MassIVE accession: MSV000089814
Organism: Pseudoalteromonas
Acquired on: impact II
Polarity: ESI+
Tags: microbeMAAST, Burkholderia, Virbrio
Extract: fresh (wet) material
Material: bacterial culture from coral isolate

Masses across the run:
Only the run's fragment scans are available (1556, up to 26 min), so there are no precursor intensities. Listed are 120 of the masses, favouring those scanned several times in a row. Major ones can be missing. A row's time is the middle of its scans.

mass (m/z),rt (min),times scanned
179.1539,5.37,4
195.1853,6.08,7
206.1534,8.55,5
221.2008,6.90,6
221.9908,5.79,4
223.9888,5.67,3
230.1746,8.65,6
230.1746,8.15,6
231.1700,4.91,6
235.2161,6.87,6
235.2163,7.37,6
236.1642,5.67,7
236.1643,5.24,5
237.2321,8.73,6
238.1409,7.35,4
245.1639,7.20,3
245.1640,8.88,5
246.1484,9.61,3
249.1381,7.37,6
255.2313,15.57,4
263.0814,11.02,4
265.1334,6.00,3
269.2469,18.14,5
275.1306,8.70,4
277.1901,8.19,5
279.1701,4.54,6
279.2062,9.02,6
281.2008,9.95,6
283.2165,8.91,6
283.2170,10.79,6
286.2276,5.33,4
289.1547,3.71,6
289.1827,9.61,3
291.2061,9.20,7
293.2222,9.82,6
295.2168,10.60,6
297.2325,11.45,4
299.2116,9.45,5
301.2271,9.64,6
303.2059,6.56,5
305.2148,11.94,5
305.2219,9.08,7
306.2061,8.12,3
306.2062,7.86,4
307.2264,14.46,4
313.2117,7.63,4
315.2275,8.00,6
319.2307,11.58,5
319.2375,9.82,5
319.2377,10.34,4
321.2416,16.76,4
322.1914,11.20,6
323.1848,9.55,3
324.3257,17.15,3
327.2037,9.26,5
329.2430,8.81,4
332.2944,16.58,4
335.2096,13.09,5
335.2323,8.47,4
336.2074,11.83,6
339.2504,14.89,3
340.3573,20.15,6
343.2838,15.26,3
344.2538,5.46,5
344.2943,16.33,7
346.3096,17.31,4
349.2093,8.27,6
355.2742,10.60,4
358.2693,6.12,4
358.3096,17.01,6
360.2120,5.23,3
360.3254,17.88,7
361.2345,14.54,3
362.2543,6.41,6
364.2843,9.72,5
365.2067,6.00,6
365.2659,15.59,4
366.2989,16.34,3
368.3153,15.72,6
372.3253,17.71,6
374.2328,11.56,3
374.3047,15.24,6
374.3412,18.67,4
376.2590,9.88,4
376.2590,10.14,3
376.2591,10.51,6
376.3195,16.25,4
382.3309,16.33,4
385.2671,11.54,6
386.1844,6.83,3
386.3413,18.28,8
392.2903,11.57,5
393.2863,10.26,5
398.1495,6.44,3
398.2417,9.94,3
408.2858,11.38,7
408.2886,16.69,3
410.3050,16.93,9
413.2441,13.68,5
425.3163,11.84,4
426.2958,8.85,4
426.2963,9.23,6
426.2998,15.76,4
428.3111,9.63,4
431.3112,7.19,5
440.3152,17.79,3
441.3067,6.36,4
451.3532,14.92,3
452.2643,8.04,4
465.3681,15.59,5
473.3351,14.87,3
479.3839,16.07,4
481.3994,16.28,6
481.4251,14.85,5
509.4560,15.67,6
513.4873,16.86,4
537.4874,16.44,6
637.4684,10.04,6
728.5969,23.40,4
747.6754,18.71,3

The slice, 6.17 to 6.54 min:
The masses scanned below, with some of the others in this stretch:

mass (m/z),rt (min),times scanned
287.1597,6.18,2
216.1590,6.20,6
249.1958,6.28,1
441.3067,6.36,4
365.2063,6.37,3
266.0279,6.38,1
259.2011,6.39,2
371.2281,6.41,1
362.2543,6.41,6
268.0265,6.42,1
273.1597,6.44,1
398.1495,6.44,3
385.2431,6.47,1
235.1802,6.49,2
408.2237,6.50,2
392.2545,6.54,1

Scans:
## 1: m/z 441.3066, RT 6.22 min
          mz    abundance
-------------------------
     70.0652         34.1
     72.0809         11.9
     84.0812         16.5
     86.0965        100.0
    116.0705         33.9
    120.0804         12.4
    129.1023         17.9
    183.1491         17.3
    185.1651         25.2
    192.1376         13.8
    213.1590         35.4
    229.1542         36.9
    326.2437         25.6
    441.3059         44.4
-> Ion C22H41N4O5+, likely [M+H]+ of C22H40N4O5; structure open. Estimated probability 0.95. Likely class: Polypeptides.
Peak assignments: 441.3059 C22H41N4O5+ precursor; 326.2437 C17H32N3O3+; 229.1542 C11H21N2O3+; 213.1590 C11H21N2O2+; 192.1376 C12H18NO+; 185.1651 C10H21N2O+; 183.1491 C10H19N2O+; 129.1023 C6H13N2O+; 120.0804 C8H10N+; 116.0705 C5H10NO2+; 86.0965 C5H12N+; 84.0812 C5H10N+; 72.0809 C4H10N+; 70.0652 C4H8N+

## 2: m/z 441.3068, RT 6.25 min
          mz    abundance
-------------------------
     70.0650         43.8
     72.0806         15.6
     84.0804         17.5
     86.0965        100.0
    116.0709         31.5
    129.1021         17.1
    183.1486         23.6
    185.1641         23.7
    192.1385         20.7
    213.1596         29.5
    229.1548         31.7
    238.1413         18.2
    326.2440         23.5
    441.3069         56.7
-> Ion C22H41N4O5+, likely [M+H]+ of C22H40N4O5; structure open. Estimated probability 0.95. Likely class: Polypeptides.
Peak assignments: 441.3069 C22H41N4O5+ precursor; 326.2440 C17H32N3O3+; 238.1413 C11H18N4O2+•; 229.1548 C11H21N2O3+; 213.1596 C11H21N2O2+; 192.1385 C12H18NO+; 185.1641 C10H21N2O+; 183.1486 C10H19N2O+; 129.1021 C6H13N2O+; 116.0709 C5H10NO2+; 86.0965 C5H12N+; 84.0804 C5H10N+; 72.0806 C4H10N+; 70.0650 C4H8N+

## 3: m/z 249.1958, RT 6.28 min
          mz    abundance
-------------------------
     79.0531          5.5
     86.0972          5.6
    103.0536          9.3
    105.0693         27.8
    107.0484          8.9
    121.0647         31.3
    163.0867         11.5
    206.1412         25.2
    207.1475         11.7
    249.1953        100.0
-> The ion is C15H25N2O+. Estimated probability 0.96.
Peak assignments: 249.1953 C15H25N2O+ precursor; 206.1412 C12H18N2O+•; 163.0867 C9H11N2O+; 121.0647 C8H9O+; 107.0484 C7H7O+; 105.0693 C8H9+; 103.0536 C8H7+; 86.0972 C5H12N+

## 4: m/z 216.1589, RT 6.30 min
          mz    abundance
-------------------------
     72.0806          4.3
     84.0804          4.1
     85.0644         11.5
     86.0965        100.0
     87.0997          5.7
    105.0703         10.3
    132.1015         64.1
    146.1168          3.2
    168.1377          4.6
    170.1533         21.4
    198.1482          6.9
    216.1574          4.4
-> Ion C11H22NO3+, likely [M+H]+ of C11H21NO3; structure open. Estimated probability 0.99. Likely class: Carboxylic acids and derivatives.
Peak assignments: 216.1574 C11H22NO3+ precursor; 198.1482 C11H20NO2+; 170.1533 C10H20NO+; 168.1377 C10H18NO+; 132.1015 C6H14NO2+; 105.0703 C8H9+; 86.0965 C5H12N+; 85.0644 C5H9O+; 84.0804 C5H10N+; 72.0806 C4H10N+
Ranked candidates for C11H21NO3 [M+H]+: 4-methyl-2-(3-methylbutanoylamino)pentanoic acid, CC(C)CC(=O)NC(CC(C)C)C(=O)O (in silico) (0.05); 4-methyl-2-(2-methylbutanoylamino)pentanoic acid, CCC(C)C(=O)NC(CC(C)C)C(=O)O (0.05); not listed (0.90)

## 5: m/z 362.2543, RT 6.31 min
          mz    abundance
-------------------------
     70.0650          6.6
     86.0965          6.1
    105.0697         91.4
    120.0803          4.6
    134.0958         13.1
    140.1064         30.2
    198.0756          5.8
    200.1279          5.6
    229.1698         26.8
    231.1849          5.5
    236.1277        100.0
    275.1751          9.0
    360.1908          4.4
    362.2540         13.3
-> By mass alone: 134.0958 C9H12N+, 105.0697 C8H9+, 86.0965 C5H12N+, 70.0650 C4H8N+. No confident formula. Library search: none.

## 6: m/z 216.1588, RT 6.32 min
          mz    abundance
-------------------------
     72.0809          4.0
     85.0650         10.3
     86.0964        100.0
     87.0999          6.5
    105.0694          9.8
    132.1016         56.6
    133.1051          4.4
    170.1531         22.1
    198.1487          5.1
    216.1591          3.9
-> Ion C11H22NO3+, likely [M+H]+ of C11H21NO3; structure open. Estimated probability 0.99. Likely class: Carboxylic acids and derivatives.
Peak assignments: 216.1591 C11H22NO3+ precursor; 198.1487 C11H20NO2+; 170.1531 C10H20NO+; 132.1016 C6H14NO2+; 105.0694 C8H9+; 86.0964 C5H12N+; 85.0650 C5H9O+
Ranked candidates for C11H21NO3 [M+H]+: 4-methyl-2-(3-methylbutanoylamino)pentanoic acid, CC(C)CC(=O)NC(CC(C)C)C(=O)O (in silico) (0.05); 4-methyl-2-(2-methylbutanoylamino)pentanoic acid, CCC(C)C(=O)NC(CC(C)C)C(=O)O (0.05); not listed (0.90)

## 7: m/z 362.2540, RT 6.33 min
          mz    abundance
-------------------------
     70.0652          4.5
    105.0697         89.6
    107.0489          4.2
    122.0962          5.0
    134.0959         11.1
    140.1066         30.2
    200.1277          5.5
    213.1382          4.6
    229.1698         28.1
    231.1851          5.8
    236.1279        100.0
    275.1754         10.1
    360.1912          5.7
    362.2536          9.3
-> By mass alone: 134.0959 C9H12N+, 122.0962 C8H12N+, 105.0697 C8H9+. No confident formula. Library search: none.

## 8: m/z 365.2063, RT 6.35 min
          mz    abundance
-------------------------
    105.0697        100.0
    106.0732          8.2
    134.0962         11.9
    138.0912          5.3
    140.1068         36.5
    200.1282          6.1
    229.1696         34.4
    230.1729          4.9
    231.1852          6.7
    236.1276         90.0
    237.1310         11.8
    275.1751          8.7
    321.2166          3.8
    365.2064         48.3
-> Level 4: C19H28N2O5 | [M+H]+.
Peak assignments: 365.2064 C19H29N2O5+ precursor; 275.1751 C16H23N2O2+; 236.1276 C13H18NO3+; 231.1852 C15H23N2+; 229.1696 C15H21N2+; 200.1282 C10H18NO3+; 140.1068 C8H14NO+; 138.0912 C8H12NO+; 134.0962 C9H12N+; 105.0697 C8H9+

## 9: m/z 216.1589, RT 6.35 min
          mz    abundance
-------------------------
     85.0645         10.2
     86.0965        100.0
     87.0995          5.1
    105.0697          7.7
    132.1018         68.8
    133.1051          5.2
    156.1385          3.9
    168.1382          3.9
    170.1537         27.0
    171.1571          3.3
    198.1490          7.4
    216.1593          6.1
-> Ion C11H22NO3+, likely [M+H]+ of C11H21NO3; structure open. Estimated probability 0.99. Likely class: Carboxylic acids and derivatives.
Peak assignments: 216.1593 C11H22NO3+ precursor; 198.1490 C11H20NO2+; 170.1537 C10H20NO+; 132.1018 C6H14NO2+; 105.0697 C8H9+; 86.0965 C5H12N+; 85.0645 C5H9O+
Ranked candidates for C11H21NO3 [M+H]+: 4-methyl-2-(3-methylbutanoylamino)pentanoic acid, CC(C)CC(=O)NC(CC(C)C)C(=O)O (in silico) (0.05); 4-methyl-2-(2-methylbutanoylamino)pentanoic acid, CCC(C)C(=O)NC(CC(C)C)C(=O)O (0.05); not listed (0.90)

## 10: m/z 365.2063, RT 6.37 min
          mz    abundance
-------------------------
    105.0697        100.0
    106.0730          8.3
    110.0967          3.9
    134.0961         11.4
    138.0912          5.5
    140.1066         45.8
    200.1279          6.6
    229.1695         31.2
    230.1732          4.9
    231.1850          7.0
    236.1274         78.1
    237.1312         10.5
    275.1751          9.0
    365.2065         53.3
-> Ranked ion formulas (unconfirmed): C19H29N2O5+ 0.56. Top candidate: [M+H]+ of C19H28N2O5. If C19H29N2O5+: peaks explained: 275.1751 C16H23N2O2+, 236.1274 C13H18NO3+, 231.1850 C15H23N2+, 229.1695 C15H21N2+, 200.1279 C10H18NO3+, 140.1066 C8H14NO+, 138.0912 C8H12NO+, 134.0961 C9H12N+, 105.0697 C8H9+. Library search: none.

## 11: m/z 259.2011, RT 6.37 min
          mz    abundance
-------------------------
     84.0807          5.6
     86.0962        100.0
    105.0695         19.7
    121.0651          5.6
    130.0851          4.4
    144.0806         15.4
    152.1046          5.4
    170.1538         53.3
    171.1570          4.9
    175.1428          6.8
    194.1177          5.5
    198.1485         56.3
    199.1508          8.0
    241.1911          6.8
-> Ion C13H27N2O3+, likely [M+H]+ of C13H26N2O3; structure open. Estimated probability 0.97. Likely class: Carboxylic acids and derivatives.
Peak assignments: 241.1911 C13H25N2O2+; 198.1485 C11H20NO2+; 170.1538 C10H20NO+; 130.0851 C6H12NO2+; 121.0651 C8H9O+; 105.0695 C8H9+; 86.0962 C5H12N+; 84.0807 C5H10N+

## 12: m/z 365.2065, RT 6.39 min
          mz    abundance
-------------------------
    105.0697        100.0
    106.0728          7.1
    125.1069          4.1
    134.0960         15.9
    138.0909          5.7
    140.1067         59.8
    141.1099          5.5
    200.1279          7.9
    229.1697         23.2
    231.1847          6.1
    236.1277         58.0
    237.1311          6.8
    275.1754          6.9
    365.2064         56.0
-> Level 4: C19H28N2O5 | [M+H]+.
Peak assignments: 365.2064 C19H29N2O5+ precursor; 275.1754 C16H23N2O2+; 236.1277 C13H18NO3+; 231.1847 C15H23N2+; 229.1697 C15H21N2+; 200.1279 C10H18NO3+; 140.1067 C8H14NO+; 138.0909 C8H12NO+; 134.0960 C9H12N+; 125.1069 C7H13N2+; 105.0697 C8H9+

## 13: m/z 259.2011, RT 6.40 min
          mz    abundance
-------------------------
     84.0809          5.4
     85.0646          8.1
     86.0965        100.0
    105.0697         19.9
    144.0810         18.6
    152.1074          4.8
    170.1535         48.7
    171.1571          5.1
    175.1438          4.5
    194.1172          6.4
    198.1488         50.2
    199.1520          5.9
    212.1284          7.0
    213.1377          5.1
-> Ion C13H27N2O3+, likely [M+H]+ of C13H26N2O3; structure open. Estimated probability 0.95. Likely class: Carboxylic acids and derivatives.
Peak assignments: 198.1488 C11H20NO2+; 175.1438 C8H19N2O2+; 170.1535 C10H20NO+; 105.0697 C8H9+; 86.0965 C5H12N+; 85.0646 C5H9O+; 84.0809 C5H10N+

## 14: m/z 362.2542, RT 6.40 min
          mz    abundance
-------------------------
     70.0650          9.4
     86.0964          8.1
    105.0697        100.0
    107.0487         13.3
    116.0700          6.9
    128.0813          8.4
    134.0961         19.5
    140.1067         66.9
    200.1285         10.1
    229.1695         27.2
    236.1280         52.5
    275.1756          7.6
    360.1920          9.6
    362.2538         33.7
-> By mass alone: 140.1067 C8H14NO+, 134.0961 C9H12N+, 128.0813 C5H10N3O+, 116.0700 C5H10NO2+, 105.0697 C8H9+, 86.0964 C5H12N+, 70.0650 C4H8N+. Ranked ion formulas (unconfirmed): C18H36NO6+ 0.12. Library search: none.

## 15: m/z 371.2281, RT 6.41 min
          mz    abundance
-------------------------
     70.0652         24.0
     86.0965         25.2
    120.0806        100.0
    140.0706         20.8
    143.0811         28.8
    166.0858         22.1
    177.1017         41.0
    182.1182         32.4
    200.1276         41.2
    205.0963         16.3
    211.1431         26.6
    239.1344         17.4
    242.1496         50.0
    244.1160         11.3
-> By mass alone: 143.0811 C6H11N2O2+, 140.0706 C7H10NO2+, 120.0806 C8H10N+, 86.0965 C5H12N+, 70.0652 C4H8N+. Possible markers: 120.0806 (phenylalanine immonium), 86.0965 (leucine or isoleucine immonium), 70.0652 (proline immonium). Ranked ion formulas (unconfirmed): C17H31N4O5+ 0.36. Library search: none.

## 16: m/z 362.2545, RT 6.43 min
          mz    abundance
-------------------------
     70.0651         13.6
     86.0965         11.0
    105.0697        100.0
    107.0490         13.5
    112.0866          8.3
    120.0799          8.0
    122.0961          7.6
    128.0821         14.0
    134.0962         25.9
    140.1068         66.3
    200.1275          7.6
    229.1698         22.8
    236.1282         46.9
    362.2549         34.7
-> By mass alone: 140.1068 C8H14NO+, 134.0962 C9H12N+, 122.0961 C8H12N+, 120.0799 C8H10N+, 112.0866 C5H10N3+, 107.0490 C7H7O+, 105.0697 C8H9+, 86.0965 C5H12N+, 70.0651 C4H8N+. No confident formula. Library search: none.

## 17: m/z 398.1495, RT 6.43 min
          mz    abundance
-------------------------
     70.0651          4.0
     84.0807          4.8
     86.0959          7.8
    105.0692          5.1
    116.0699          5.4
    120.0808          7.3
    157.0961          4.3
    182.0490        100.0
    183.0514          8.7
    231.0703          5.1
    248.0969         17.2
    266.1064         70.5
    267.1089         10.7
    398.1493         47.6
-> [M+H]+ of C16H23N5O5S; best candidate, uncertain: 2-Methylthioribosyl-trans-zeatin, CSc1nc(NCC=C(C)CO)c2ncn(C3OC(CO)C(O)C3O)c2n1. Estimated probability 0.67.
Peak assignments: 398.1493 C16H24N5O5S+ precursor; 266.1064 C11H16N5OS+; 248.0969 C11H14N5S+; 231.0703 C11H11N4S+; 182.0490 C6H8N5S+; 157.0961 C7H13N2O2+; 120.0808 C8H10N+; 116.0699 C5H10NO2+; 105.0692 C8H9+; 86.0959 C5H12N+; 84.0807 C5H10N+
Ranked candidates for C16H23N5O5S [M+H]+: 2-Methylthioribosyl-trans-zeatin, CSc1nc(NCC=C(C)CO)c2ncn(C3OC(CO)C(O)C3O)c2n1 (0.67); not listed (0.33)

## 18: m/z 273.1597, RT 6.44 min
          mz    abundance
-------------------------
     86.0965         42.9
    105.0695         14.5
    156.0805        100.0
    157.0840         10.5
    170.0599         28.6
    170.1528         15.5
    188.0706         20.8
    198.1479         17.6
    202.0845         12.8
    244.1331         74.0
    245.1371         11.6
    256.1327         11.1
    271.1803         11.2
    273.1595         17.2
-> Ion C16H21N2O2+, likely [M+H]+ of C16H20N2O2; structure open. Estimated probability 0.71.
Peak assignments: 273.1595 C16H21N2O2+ precursor; 256.1327 C16H18NO2+; 244.1331 C15H18NO2+; 188.0706 C11H10NO2+; 170.0599 C11H8NO+; 156.0805 C11H10N+; 105.0695 C8H9+; 86.0965 C5H12N+
Ranked candidates for C16H20N2O2 [M+H]+: CC(C)CC1NC(C(=O)O)Cc2c1[nH]c1ccccc21 (0.12); CCCCC1NC(C(=O)O)Cc2c1[nH]c1ccccc21 (0.08); CCCCOC(=O)C1NCCc2c1[nH]c1ccccc21 (0.04); not listed (0.76)

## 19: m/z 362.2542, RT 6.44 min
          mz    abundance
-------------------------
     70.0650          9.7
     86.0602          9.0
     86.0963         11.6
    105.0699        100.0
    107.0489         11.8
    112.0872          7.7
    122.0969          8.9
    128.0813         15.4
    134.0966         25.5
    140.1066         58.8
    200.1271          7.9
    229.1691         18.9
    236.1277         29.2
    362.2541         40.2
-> By mass alone: 134.0966 C9H12N+, 128.0813 C5H10N3O+, 122.0969 C8H12N+, 107.0489 C7H7O+, 105.0699 C8H9+, 86.0963 C5H12N+, 86.0602 C4H8NO+, 70.0650 C4H8N+. Ranked ion formulas (unconfirmed): C19H32N5O2+ 0.22; C18H36NO6+ 0.11. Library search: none.

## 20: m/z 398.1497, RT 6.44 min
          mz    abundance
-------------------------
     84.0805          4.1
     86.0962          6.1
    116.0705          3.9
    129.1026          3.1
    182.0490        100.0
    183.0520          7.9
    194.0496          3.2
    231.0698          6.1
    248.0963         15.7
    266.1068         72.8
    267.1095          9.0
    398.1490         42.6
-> [M+H]+ of C16H23N5O5S; best candidate, uncertain: 2-Methylthioribosyl-trans-zeatin, CSc1nc(NCC=C(C)CO)c2ncn(C3OC(CO)C(O)C3O)c2n1. Estimated probability 0.68.
Peak assignments: 398.1490 C16H24N5O5S+ precursor; 266.1068 C11H16N5OS+; 248.0963 C11H14N5S+; 231.0698 C11H11N4S+; 182.0490 C6H8N5S+; 86.0962 C5H12N+; 84.0805 C5H10N+
Ranked candidates for C16H23N5O5S [M+H]+: 2-Methylthioribosyl-trans-zeatin, CSc1nc(NCC=C(C)CO)c2ncn(C3OC(CO)C(O)C3O)c2n1 (0.68); not listed (0.32)

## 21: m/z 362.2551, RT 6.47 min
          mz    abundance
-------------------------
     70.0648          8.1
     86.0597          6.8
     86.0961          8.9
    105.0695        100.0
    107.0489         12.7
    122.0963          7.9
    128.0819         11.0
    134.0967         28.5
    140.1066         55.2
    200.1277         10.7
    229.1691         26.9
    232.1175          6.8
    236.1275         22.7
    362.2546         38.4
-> Ion C19H32N5O2+, likely [M+H]+ of C19H31N5O2; structure open. A better scan would help confirm this. Estimated probability 0.81.
Peak assignments: 362.2546 C19H32N5O2+ precursor; 236.1275 C11H16N4O2+•; 229.1691 C15H21N2+; 140.1066 C8H14NO+; 134.0967 C9H12N+; 128.0819 C5H10N3O+; 122.0963 C8H12N+; 107.0489 C7H7O+; 105.0695 C8H9+; 86.0961 C5H12N+; 86.0597 C4H8NO+; 70.0648 C4H8N+

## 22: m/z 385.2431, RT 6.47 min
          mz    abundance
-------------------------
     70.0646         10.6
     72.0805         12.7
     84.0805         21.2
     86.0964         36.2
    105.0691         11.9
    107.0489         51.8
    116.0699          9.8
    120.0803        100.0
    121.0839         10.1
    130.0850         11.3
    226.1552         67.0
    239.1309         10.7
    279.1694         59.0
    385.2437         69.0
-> By mass alone: 120.0803 C8H10N+, 116.0699 C5H10NO2+, 107.0489 C7H7O+, 105.0691 C8H9+, 86.0964 C5H12N+, 84.0805 C5H10N+, 72.0805 C4H10N+, 70.0646 C4H8N+. Possible markers: 120.0803 (phenylalanine immonium), 86.0964 (leucine or isoleucine immonium), 84.0805 (lysine or pipecolate immonium). Ranked ion formulas (unconfirmed): C18H33N4O5+ 0.20. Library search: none.

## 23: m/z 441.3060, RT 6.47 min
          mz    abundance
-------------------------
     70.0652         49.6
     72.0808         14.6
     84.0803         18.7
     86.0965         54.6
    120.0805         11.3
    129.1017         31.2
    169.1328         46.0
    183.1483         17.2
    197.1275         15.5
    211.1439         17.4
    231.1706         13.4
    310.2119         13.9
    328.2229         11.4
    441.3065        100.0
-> Ion C22H41N4O5+, likely [M+H]+ of C22H40N4O5; structure open. A better scan would help confirm this. Estimated probability 0.92.
Peak assignments: 441.3065 C22H41N4O5+ precursor; 328.2229 C16H30N3O4+; 310.2119 C16H28N3O3+; 231.1706 C11H23N2O3+; 211.1439 C11H19N2O2+; 197.1275 C10H17N2O2+; 183.1483 C10H19N2O+; 169.1328 C9H17N2O+; 129.1017 C6H13N2O+; 120.0805 C8H10N+; 86.0965 C5H12N+; 84.0803 C5H10N+; 72.0808 C4H10N+; 70.0652 C4H8N+

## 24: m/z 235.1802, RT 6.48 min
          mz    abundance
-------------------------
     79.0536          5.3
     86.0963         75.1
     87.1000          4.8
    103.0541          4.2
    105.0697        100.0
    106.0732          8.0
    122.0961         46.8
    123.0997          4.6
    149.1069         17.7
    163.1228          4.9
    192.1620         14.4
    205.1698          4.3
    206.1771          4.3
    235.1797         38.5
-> Ion C14H23N2O+, likely [M+H]+ of C14H22N2O; structure open. Estimated probability 0.94. Likely class: Carboxylic acids and derivatives.
Peak assignments: 235.1797 C14H23N2O+ precursor; 205.1698 C13H21N2+; 192.1620 C12H20N2+•; 163.1228 C10H15N2+; 149.1069 C9H13N2+; 122.0961 C8H12N+; 105.0697 C8H9+; 103.0541 C8H7+; 86.0963 C5H12N+; 79.0536 C6H7+

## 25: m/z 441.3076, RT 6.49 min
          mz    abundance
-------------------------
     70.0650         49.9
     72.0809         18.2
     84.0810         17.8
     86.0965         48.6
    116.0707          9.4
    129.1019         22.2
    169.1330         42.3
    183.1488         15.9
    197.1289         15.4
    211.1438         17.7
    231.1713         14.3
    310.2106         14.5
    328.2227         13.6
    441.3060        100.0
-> Ion C22H41N4O5+, likely [M+H]+ of C22H40N4O5; structure open. Estimated probability 0.95.
Peak assignments: 441.3060 C22H41N4O5+ precursor; 328.2227 C16H30N3O4+; 211.1438 C11H19N2O2+; 197.1289 C10H17N2O2+; 183.1488 C10H19N2O+; 169.1330 C9H17N2O+; 129.1019 C6H13N2O+; 116.0707 C5H10NO2+; 86.0965 C5H12N+; 84.0810 C5H10N+; 72.0809 C4H10N+; 70.0650 C4H8N+

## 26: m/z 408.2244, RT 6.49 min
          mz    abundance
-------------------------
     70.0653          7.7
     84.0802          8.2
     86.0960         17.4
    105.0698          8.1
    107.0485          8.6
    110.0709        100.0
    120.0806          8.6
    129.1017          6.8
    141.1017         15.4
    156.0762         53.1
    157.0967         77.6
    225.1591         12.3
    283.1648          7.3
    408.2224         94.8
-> By mass alone: 156.0762 C6H10N3O2+, 120.0806 C8H10N+, 110.0709 C5H8N3+, 105.0698 C8H9+, 86.0960 C5H12N+, 84.0802 C5H10N+, 70.0653 C4H8N+. Possible markers: 110.0709 (histidine immonium), 86.0960 (leucine or isoleucine immonium). No confident formula. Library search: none.

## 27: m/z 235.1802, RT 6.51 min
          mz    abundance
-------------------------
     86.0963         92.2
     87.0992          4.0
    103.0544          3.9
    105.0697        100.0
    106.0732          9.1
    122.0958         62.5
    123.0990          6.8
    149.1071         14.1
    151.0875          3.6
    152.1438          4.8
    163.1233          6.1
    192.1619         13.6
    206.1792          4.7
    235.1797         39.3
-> Ion C14H23N2O+, likely [M+H]+ of C14H22N2O; structure open. Estimated probability 0.95. Likely class: Carboxylic acids and derivatives.
Peak assignments: 235.1797 C14H23N2O+ precursor; 192.1619 C12H20N2+•; 163.1233 C10H15N2+; 152.1438 C10H18N+; 149.1071 C9H13N2+; 122.0958 C8H12N+; 105.0697 C8H9+; 86.0963 C5H12N+

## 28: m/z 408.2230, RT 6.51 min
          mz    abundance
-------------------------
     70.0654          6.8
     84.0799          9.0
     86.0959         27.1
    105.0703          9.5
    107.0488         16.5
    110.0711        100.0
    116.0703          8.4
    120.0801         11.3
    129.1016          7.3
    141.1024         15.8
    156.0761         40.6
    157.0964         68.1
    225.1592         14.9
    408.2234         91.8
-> By mass alone: 156.0761 C6H10N3O2+, 141.1024 C7H13N2O+, 120.0801 C8H10N+, 116.0703 C5H10NO2+, 110.0711 C5H8N3+, 107.0488 C7H7O+, 105.0703 C8H9+, 86.0959 C5H12N+, 70.0654 C4H8N+. Possible markers: 110.0711 (histidine immonium), 86.0959 (leucine or isoleucine immonium). Ranked ion formulas (unconfirmed): C19H30N5O5+ 0.11. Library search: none.

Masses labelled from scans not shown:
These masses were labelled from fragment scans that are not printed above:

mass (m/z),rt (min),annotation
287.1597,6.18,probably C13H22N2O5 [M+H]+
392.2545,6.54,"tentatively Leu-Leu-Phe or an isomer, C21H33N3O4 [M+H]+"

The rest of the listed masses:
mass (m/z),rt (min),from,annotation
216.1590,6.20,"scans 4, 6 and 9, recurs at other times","probably C11H21NO3 [M+H]+ (perhaps background, or a peak's tail)"
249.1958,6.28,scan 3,C15H25N2O+
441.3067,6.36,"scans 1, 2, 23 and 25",probably C22H40N4O5 [M+H]+
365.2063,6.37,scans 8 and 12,probably C19H28N2O5 [M+H]+
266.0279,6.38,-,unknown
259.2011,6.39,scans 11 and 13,probably C13H26N2O3 [M+H]+
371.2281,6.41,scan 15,unknown
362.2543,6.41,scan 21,probably C19H31N5O2 [M+H]+
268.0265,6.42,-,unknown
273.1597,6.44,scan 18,probably C16H20N2O2 [M+H]+
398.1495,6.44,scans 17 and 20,"tentatively 2-Methylthioribosyl-trans-zeatin, C16H23N5O5S [M+H]+"
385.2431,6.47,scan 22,unknown
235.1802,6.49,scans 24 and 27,probably C14H22N2O [M+H]+
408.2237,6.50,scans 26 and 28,unknown